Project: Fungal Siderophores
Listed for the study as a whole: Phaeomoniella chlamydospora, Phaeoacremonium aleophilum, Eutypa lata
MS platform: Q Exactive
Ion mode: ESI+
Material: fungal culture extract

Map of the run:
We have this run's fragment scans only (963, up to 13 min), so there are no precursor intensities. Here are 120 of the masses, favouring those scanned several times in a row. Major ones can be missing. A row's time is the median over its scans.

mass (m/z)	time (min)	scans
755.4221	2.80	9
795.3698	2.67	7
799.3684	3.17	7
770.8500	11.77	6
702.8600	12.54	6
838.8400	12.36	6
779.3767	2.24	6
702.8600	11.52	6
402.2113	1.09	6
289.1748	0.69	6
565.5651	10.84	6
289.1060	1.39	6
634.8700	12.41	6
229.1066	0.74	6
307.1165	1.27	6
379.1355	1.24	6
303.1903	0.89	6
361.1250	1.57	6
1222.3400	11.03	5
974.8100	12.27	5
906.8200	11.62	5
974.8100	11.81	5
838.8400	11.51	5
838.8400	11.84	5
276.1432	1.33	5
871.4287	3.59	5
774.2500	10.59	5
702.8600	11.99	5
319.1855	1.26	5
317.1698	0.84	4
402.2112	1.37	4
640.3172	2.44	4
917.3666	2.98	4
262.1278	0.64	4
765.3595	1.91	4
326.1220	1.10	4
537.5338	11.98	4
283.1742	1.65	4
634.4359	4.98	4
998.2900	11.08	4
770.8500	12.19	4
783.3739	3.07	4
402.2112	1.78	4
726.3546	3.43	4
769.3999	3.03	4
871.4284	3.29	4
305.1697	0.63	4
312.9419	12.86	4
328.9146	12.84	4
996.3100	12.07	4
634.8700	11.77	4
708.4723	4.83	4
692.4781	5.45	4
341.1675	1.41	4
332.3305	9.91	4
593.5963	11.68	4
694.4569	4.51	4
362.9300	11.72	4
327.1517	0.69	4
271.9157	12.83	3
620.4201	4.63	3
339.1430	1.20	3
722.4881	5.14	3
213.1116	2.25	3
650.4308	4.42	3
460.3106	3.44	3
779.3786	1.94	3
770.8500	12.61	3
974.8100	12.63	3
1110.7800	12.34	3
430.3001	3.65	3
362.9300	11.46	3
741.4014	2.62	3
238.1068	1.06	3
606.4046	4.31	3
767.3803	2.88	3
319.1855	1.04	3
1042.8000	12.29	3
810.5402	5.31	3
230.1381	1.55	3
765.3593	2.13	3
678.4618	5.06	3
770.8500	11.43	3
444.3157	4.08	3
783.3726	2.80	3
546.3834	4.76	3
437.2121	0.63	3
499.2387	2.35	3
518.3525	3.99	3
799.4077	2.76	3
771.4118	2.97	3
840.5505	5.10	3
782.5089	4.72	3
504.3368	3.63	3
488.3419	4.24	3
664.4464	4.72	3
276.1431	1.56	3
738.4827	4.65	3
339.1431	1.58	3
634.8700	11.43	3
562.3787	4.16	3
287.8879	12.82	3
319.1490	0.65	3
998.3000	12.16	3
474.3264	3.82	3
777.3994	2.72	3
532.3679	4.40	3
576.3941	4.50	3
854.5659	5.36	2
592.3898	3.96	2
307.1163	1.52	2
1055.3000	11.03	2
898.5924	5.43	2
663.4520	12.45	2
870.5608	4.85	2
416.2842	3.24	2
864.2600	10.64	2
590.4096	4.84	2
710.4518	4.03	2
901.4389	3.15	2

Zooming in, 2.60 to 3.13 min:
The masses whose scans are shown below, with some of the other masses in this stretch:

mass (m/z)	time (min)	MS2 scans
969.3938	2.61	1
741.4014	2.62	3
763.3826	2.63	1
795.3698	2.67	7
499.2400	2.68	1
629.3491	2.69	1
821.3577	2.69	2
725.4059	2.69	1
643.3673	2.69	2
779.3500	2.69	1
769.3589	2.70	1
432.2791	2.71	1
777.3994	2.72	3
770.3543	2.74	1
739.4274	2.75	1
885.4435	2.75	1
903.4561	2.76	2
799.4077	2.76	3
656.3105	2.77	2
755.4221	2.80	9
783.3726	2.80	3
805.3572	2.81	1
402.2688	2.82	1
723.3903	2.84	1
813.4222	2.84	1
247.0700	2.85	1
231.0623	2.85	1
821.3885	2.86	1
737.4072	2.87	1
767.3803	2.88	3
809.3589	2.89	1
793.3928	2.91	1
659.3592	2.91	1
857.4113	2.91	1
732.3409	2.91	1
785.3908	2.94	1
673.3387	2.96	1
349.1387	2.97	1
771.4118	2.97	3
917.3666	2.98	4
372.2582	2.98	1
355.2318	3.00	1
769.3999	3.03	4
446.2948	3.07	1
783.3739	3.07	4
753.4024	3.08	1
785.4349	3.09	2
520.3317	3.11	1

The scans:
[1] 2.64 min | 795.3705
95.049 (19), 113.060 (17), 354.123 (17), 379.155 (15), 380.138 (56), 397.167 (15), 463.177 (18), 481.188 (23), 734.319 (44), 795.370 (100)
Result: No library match. No confident formula. Low-mass fragments fit 113.060 C6H9O2+, 95.049 C6H7O+.

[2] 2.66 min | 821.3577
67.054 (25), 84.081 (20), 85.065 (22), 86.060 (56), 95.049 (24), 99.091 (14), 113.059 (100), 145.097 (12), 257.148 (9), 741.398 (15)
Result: Best ion formula, uncertain: C34H57N6O15S+.
Peaks:
67.054 C5H7+
84.081 C5H10N+
85.065 C5H9O+
86.060 C4H8NO+
95.049 C6H7O+
99.091 C5H11N2+
113.059 C6H9O2+
145.097 C6H13N2O2+
257.148 C12H21N2O4+

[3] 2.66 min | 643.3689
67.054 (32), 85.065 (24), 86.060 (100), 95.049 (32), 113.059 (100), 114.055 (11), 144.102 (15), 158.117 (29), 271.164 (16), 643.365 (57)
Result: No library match. Ranked ion formulas (unconfirmed): C34H51N4O8+ 0.41. Low-mass fragments fit 158.117 C8H16NO2+, 144.102 C7H14NO2+, 114.055 C5H8NO2+, 113.059 C6H9O2+, 95.049 C6H7O+, 86.060 C4H8NO+, 85.065 C5H9O+, 67.054 C5H7+.

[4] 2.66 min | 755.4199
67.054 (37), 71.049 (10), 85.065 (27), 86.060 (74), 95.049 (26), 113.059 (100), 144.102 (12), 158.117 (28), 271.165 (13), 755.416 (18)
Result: Level 3: related to the [M+H]+ ion of desferricoprogen B, CC(=CC(=O)N(O)CCCC(N)C(=O)OCCC(C)=CC(=O)N(O)CCCC1NC(=O)C(CCCN(O)C(=O)C=C(C)CCO)NC1=O)CCO, with +C2H4 (+28.0313 Da). That gives C35H58N6O12 ([M+H]+). The scaffold is a hypothesis.
Peaks:
67.054 C5H7+
71.049 C4H7O+
85.065 C5H9O+
86.060 C4H8NO+
95.049 C6H7O+
113.059 C6H9O2+
271.165 C13H23N2O4+
755.416 C35H59N6O12+ precursor

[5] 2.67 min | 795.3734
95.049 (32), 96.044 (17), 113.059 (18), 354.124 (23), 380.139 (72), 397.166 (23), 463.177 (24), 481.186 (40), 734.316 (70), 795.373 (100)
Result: Best ion formula, uncertain: C34H56N6NaO14+. This ion alone may not settle the call.
Peaks:
95.049 C6H7O+
96.044 C5H6NO+
113.059 C6H9O2+
481.186 C14H30N6NaO11+
795.373 C34H56N6NaO14+ precursor

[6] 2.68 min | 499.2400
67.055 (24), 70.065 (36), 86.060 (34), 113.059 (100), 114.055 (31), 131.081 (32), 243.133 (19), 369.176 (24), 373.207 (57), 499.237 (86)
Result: Ion C22H35N4O9+, likely [M+H]+ of C22H34N4O9; structure open. Likely class: Carboxylic acids and derivatives.
Peaks:
67.055 C5H7+
70.065 C4H8N+
86.060 C4H8NO+
113.059 C6H9O2+
114.055 C5H8NO2+
131.081 C5H11N2O2+
243.133 C11H19N2O4+
369.176 C16H25N4O6+
373.207 C16H29N4O6+
499.237 C22H35N4O9+ precursor

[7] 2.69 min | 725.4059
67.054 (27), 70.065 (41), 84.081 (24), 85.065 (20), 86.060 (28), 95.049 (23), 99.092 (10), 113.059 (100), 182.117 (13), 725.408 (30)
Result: Level 3: related to the [M+H]+ ion of desferricoprogen B, CC(=CC(=O)N(O)CCCC(N)C(=O)OCCC(C)=CC(=O)N(O)CCCC1NC(=O)C(CCCN(O)C(=O)C=C(C)CCO)NC1=O)CCO, with +CH2 -O (-1.9793 Da). Likely C34H56N6O11, observed as [M+H]+. The link is tentative.
Peaks:
67.054 C5H7+
70.065 C4H8N+
84.081 C5H10N+
85.065 C5H9O+
86.060 C4H8NO+
95.049 C6H7O+
113.059 C6H9O2+
725.408 C34H57N6O11+ precursor

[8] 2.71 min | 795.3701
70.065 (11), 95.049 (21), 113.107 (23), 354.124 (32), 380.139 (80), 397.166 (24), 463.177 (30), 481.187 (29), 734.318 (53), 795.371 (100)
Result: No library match. No confident formula. Low-mass fragments fit 113.107 C6H13N2+, 95.049 C6H7O+, 70.065 C4H8N+.

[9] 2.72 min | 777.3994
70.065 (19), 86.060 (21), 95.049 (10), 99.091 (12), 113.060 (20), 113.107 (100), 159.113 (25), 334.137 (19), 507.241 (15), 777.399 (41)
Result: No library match. No confident formula. Low-mass fragments fit 159.113 C7H15N2O2+, 113.107 C6H13N2+, 113.060 C6H9O2+, 99.091 C5H11N2+, 95.049 C6H7O+, 86.060 C4H8NO+, 70.065 C4H8N+.

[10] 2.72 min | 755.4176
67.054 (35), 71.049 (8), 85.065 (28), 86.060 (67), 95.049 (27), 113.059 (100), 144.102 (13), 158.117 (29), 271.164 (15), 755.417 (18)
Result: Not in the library, but it fragments like desferricoprogen B (CC(=CC(=O)N(O)CCCC(N)C(=O)OCCC(C)=CC(=O)N(O)CCCC1NC(=O)C(CCCN(O)C(=O)C=C(C)CCO)NC1=O)CCO) offset by +28.0313 = +C2H4. Likely C35H58N6O12, observed as [M+H]+. The scaffold is a hypothesis.
Peaks:
67.054 C5H7+
71.049 C4H7O+
85.065 C5H9O+
86.060 C4H8NO+
95.049 C6H7O+
113.059 C6H9O2+
271.164 C13H23N2O4+
755.417 C35H59N6O12+ precursor

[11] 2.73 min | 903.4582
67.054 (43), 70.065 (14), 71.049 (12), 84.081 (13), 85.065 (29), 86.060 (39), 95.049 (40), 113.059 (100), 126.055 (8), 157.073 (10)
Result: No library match. No confident formula. Low-mass fragments fit 126.055 C6H8NO2+, 113.059 C6H9O2+, 95.049 C6H7O+, 86.060 C4H8NO+, 85.065 C5H9O+, 84.081 C5H10N+, 71.049 C4H7O+, 70.065 C4H8N+, 67.054 C5H7+.

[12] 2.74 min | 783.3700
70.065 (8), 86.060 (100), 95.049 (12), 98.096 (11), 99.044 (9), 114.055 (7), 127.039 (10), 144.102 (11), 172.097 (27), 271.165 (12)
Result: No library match. No confident formula. Low-mass fragments fit 172.097 C8H14NO3+, 144.102 C7H14NO2+, 127.039 C6H7O3+, 114.055 C5H8NO2+, 99.044 C5H7O2+, 98.096 C6H12N+, 95.049 C6H7O+, 86.060 C4H8NO+, 70.065 C4H8N+.

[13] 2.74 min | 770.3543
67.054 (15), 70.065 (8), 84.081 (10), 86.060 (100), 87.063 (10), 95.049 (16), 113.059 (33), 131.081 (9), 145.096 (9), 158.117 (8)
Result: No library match. No confident formula. Low-mass fragments fit 158.117 C8H16NO2+, 145.096 C6H13N2O2+, 131.081 C5H11N2O2+, 113.059 C6H9O2+, 95.049 C6H7O+, 86.060 C4H8NO+, 84.081 C5H10N+, 70.065 C4H8N+, 67.054 C5H7+.

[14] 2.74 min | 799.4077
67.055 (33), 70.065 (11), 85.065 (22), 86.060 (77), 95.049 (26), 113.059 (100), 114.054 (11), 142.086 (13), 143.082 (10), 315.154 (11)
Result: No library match. No confident formula. Low-mass fragments fit 143.082 C6H11N2O2+, 142.086 C7H12NO2+, 114.054 C5H8NO2+, 113.059 C6H9O2+, 95.049 C6H7O+, 86.060 C4H8NO+, 85.065 C5H9O+, 70.065 C4H8N+, 67.055 C5H7+.

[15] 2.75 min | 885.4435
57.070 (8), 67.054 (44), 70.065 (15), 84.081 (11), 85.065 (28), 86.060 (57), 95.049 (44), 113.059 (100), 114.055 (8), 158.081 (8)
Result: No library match. No confident formula. Low-mass fragments fit 114.055 C5H8NO2+, 113.059 C6H9O2+, 95.049 C6H7O+, 86.060 C4H8NO+, 85.065 C5H9O+, 84.081 C5H10N+, 70.065 C4H8N+, 67.054 C5H7+.

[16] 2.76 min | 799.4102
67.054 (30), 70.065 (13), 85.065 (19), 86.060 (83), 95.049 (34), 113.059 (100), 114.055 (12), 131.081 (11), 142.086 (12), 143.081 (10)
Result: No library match. No confident formula. Low-mass fragments fit 143.081 C6H11N2O2+, 142.086 C7H12NO2+, 131.081 C5H11N2O2+, 114.055 C5H8NO2+, 113.059 C6H9O2+, 95.049 C6H7O+, 86.060 C4H8NO+, 85.065 C5H9O+, 70.065 C4H8N+, 67.054 C5H7+.

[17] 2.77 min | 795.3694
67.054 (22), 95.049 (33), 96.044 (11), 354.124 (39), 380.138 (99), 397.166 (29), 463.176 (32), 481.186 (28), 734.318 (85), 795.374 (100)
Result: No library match. No confident formula. Low-mass fragments fit 96.044 C5H6NO+, 95.049 C6H7O+, 67.054 C5H7+.

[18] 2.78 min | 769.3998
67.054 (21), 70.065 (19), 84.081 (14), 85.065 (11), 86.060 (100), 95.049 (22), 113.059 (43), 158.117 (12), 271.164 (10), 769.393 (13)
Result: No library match. No confident formula. Low-mass fragments fit 158.117 C8H16NO2+, 113.059 C6H9O2+, 95.049 C6H7O+, 86.060 C4H8NO+, 85.065 C5H9O+, 84.081 C5H10N+, 70.065 C4H8N+, 67.054 C5H7+.

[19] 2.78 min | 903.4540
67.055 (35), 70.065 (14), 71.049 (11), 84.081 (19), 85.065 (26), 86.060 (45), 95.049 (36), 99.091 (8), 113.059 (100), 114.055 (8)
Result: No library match. No confident formula. Low-mass fragments fit 114.055 C5H8NO2+, 113.059 C6H9O2+, 99.091 C5H11N2+, 95.049 C6H7O+, 86.060 C4H8NO+, 85.065 C5H9O+, 84.081 C5H10N+, 71.049 C4H7O+, 70.065 C4H8N+, 67.055 C5H7+.

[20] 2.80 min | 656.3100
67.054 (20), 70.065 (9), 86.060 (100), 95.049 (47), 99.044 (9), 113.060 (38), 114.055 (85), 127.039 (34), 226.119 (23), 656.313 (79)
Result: Formula only (level 4): C28H49NO16, [M+H]+.
Peaks:
67.054 C5H7+
70.065 C4H8N+
86.060 C4H8NO+
95.049 C6H7O+
99.044 C5H7O2+
113.060 C6H9O2+
114.055 C5H8NO2+
127.039 C6H7O3+
226.119 C12H18O4+•
656.313 C28H50NO16+ precursor

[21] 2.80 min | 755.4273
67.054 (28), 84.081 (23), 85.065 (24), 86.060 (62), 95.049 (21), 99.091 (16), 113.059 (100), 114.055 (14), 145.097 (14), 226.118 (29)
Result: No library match. No confident formula. Low-mass fragments fit 145.097 C6H13N2O2+, 114.055 C5H8NO2+, 113.059 C6H9O2+, 99.091 C5H11N2+, 95.049 C6H7O+, 86.060 C4H8NO+, 85.065 C5H9O+, 84.081 C5H10N+, 67.054 C5H7+.

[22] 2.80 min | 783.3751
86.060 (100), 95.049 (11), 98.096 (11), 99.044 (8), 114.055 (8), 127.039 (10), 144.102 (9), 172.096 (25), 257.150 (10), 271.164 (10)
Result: Best ion formula, uncertain: C35H55N6O14+.
Peaks:
86.060 C4H8NO+
95.049 C6H7O+
98.096 C6H12N+
99.044 C5H7O2+
114.055 C5H8NO2+
127.039 C6H7O3+
144.102 C7H14NO2+
172.096 C8H14NO3+
271.164 C13H23N2O4+

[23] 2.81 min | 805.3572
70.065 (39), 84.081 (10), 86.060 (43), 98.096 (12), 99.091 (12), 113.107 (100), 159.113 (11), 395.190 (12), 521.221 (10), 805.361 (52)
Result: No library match. No confident formula. Low-mass fragments fit 159.113 C7H15N2O2+, 113.107 C6H13N2+, 99.091 C5H11N2+, 98.096 C6H12N+, 86.060 C4H8NO+, 84.081 C5H10N+, 70.065 C4H8N+.

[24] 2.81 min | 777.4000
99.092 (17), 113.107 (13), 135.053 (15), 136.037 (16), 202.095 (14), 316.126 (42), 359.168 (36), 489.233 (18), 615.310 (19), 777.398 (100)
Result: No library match. No confident formula. Low-mass fragments fit 113.107 C6H13N2+, 99.092 C5H11N2+.

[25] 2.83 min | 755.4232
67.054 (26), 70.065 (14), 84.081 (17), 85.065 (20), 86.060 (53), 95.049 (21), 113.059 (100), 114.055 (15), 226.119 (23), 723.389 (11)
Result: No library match. No confident formula. Low-mass fragments fit 114.055 C5H8NO2+, 113.059 C6H9O2+, 95.049 C6H7O+, 86.060 C4H8NO+, 85.065 C5H9O+, 84.081 C5H10N+, 70.065 C4H8N+, 67.054 C5H7+.

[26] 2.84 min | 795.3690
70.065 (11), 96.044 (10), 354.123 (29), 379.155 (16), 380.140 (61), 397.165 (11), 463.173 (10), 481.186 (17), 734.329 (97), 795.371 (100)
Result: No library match. No confident formula. Low-mass fragments fit 96.044 C5H6NO+, 70.065 C4H8N+.

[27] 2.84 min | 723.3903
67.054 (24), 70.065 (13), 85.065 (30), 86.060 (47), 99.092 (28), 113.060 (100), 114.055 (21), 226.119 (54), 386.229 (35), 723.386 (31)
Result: Best ion formula, uncertain: C34H55N6O11+.
Peaks:
67.054 C5H7+
70.065 C4H8N+
85.065 C5H9O+
86.060 C4H8NO+
99.092 C5H11N2+
113.060 C6H9O2+
114.055 C5H8NO2+
226.119 C10H16N3O3+
723.386 C34H55N6O11+ precursor

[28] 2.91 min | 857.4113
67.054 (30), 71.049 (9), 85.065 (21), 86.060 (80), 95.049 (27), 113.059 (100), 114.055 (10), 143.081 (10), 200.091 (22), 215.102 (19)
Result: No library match. No confident formula. Low-mass fragments fit 143.081 C6H11N2O2+, 114.055 C5H8NO2+, 113.059 C6H9O2+, 95.049 C6H7O+, 86.060 C4H8NO+, 85.065 C5H9O+, 71.049 C4H7O+, 67.054 C5H7+.

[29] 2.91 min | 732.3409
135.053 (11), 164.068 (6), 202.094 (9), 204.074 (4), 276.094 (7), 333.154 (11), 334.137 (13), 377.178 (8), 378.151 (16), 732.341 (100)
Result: Best ion formula, uncertain: C33H51N5NaO12+. This ion alone may not settle the call.
Peaks:
135.053 C5H8N2NaO+
164.068 C7H11NNaO2+
202.094 C9H13N3NaO+
204.074 C8H11N3NaO2+
276.094 C11H15N3NaO4+
334.137 C14H21N3NaO5+
378.151 C17H25NNaO7+
732.341 C33H51N5NaO12+ precursor

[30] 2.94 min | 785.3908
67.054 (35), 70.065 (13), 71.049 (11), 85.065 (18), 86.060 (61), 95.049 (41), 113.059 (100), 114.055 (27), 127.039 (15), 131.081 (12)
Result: The ion is C35H57N6O14+. Likely class: Carboxylic acids and derivatives.
Peaks:
67.054 C5H7+
70.065 C4H8N+
71.049 C4H7O+
85.065 C5H9O+
86.060 C4H8NO+
95.049 C6H7O+
113.059 C6H9O2+
114.055 C5H8NO2+
127.039 C6H7O3+
131.081 C5H11N2O2+

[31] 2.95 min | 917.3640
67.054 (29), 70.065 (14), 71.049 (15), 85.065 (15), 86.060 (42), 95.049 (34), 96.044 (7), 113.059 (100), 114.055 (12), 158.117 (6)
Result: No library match. No confident formula. Low-mass fragments fit 158.117 C8H16NO2+, 114.055 C5H8NO2+, 113.059 C6H9O2+, 96.044 C5H6NO+, 95.049 C6H7O+, 86.060 C4H8NO+, 85.065 C5H9O+, 71.049 C4H7O+, 70.065 C4H8N+, 67.054 C5H7+.

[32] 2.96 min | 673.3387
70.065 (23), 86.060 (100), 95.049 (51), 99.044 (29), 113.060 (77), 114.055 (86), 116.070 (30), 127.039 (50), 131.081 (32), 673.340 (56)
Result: Ion C29H49N6O12+, likely [M+H]+ of C29H48N6O12; structure open. Likely class: Carboxylic acids and derivatives.
Peaks:
70.065 C4H8N+
86.060 C4H8NO+
95.049 C6H7O+
99.044 C5H7O2+
113.060 C6H9O2+
114.055 C5H8NO2+
116.070 C5H10NO2+
127.039 C6H7O3+
131.081 C5H11N2O2+
673.340 C29H49N6O12+ precursor

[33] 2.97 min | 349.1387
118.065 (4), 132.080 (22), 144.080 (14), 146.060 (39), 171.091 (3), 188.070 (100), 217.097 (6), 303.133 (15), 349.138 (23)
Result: Ion C17H21N2O6+, likely [M+H]+ of C17H20N2O6; structure open. Likely class: Carboxylic acids and derivatives.
Peaks:
118.065 C8H8N+
132.080 C9H10N+
144.080 C10H10N+
146.060 C9H8NO+
188.070 C11H10NO2+
217.097 C12H13N2O2+
303.133 C16H19N2O4+ (loss of CH2O2)
349.138 C17H21N2O6+ precursor

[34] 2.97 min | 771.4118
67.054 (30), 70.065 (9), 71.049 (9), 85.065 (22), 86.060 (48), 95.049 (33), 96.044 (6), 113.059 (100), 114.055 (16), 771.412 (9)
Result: The ion is C35H59N6O13+.
Peaks:
67.054 C5H7+
70.065 C4H8N+
71.049 C4H7O+
85.065 C5H9O+
86.060 C4H8NO+
95.049 C6H7O+
96.044 C5H6NO+
113.059 C6H9O2+
114.055 C5H8NO2+
771.412 C35H59N6O13+ precursor

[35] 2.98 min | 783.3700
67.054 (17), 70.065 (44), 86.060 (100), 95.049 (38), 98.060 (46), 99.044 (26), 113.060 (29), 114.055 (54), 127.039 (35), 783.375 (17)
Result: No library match. No confident formula. Low-mass fragments fit 127.039 C6H7O3+, 114.055 C5H8NO2+, 113.060 C6H9O2+, 99.044 C5H7O2+, 98.060 C5H8NO+, 95.049 C6H7O+, 86.060 C4H8NO+, 70.065 C4H8N+, 67.054 C5H7+.

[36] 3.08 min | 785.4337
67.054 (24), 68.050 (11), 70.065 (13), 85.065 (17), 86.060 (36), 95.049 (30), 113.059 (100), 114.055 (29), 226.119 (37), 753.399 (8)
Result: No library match. No confident formula. Low-mass fragments fit 114.055 C5H8NO2+, 113.059 C6H9O2+, 95.049 C6H7O+, 86.060 C4H8NO+, 85.065 C5H9O+, 70.065 C4H8N+, 68.050 C4H6N+, 67.054 C5H7+.

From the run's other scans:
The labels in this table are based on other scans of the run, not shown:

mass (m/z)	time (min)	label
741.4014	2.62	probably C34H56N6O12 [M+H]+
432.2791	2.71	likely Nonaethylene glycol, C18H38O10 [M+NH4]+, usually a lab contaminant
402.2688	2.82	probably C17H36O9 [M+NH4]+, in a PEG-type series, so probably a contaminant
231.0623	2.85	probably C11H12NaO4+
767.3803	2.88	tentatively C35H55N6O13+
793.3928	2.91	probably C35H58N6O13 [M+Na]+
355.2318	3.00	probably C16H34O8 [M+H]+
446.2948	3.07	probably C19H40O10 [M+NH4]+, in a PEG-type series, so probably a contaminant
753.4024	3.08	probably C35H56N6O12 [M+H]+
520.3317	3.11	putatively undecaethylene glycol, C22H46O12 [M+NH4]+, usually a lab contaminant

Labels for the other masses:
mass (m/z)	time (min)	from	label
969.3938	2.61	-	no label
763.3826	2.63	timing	probably [M+Na]+ of the molecule that gives 741.4014 (C34H56N6O12)
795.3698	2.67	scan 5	tentatively C34H56N6NaO14+
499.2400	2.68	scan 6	probably C22H34N4O9 [M+H]+
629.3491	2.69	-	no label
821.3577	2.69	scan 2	tentatively C34H57N6O15S+
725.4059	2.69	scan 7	probably C34H56N6O11 [M+H]+
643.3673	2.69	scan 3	no label
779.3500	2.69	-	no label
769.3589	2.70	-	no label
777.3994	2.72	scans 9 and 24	no label
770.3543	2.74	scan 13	no label
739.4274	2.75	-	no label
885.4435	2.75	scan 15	no label
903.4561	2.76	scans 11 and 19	no label
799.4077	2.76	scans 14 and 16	no label
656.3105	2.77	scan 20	probably C28H49NO16 [M+H]+
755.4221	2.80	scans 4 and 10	probably C35H58N6O12 [M+H]+
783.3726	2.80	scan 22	tentatively C35H55N6O14+
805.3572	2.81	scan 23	no label
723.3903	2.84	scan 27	tentatively C34H55N6O11+
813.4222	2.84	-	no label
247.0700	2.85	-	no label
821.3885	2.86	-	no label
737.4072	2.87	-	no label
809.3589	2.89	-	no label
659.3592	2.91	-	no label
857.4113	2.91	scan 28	no label
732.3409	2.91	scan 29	tentatively C33H51N5NaO12+
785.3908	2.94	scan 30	C35H57N6O14+
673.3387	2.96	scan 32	probably C29H48N6O12 [M+H]+
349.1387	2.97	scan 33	probably C17H20N2O6 [M+H]+
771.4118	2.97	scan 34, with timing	probably [M+H]+ of the molecule that gives 793.3928 (C35H58N6O13)
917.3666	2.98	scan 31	no label
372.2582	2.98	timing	probably [M+NH4]+ of the molecule that gives 355.2318 (C16H34O8)
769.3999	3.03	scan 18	no label
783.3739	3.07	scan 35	no label
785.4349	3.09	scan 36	no label

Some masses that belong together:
- At 2.62 min, 2 masses probably come from one molecule, C34H56N6O12: 741.4014 [M+H]+ and 763.3826 [M+Na]+.
- At 2.91 min, 2 masses probably come from one molecule, C35H58N6O13: 793.3928 [M+Na]+ and 771.4118 [M+H]+.
- At 3.00 min, 2 masses probably come from one molecule, C16H34O8: 355.2318 [M+H]+ and 372.2582 [M+NH4]+.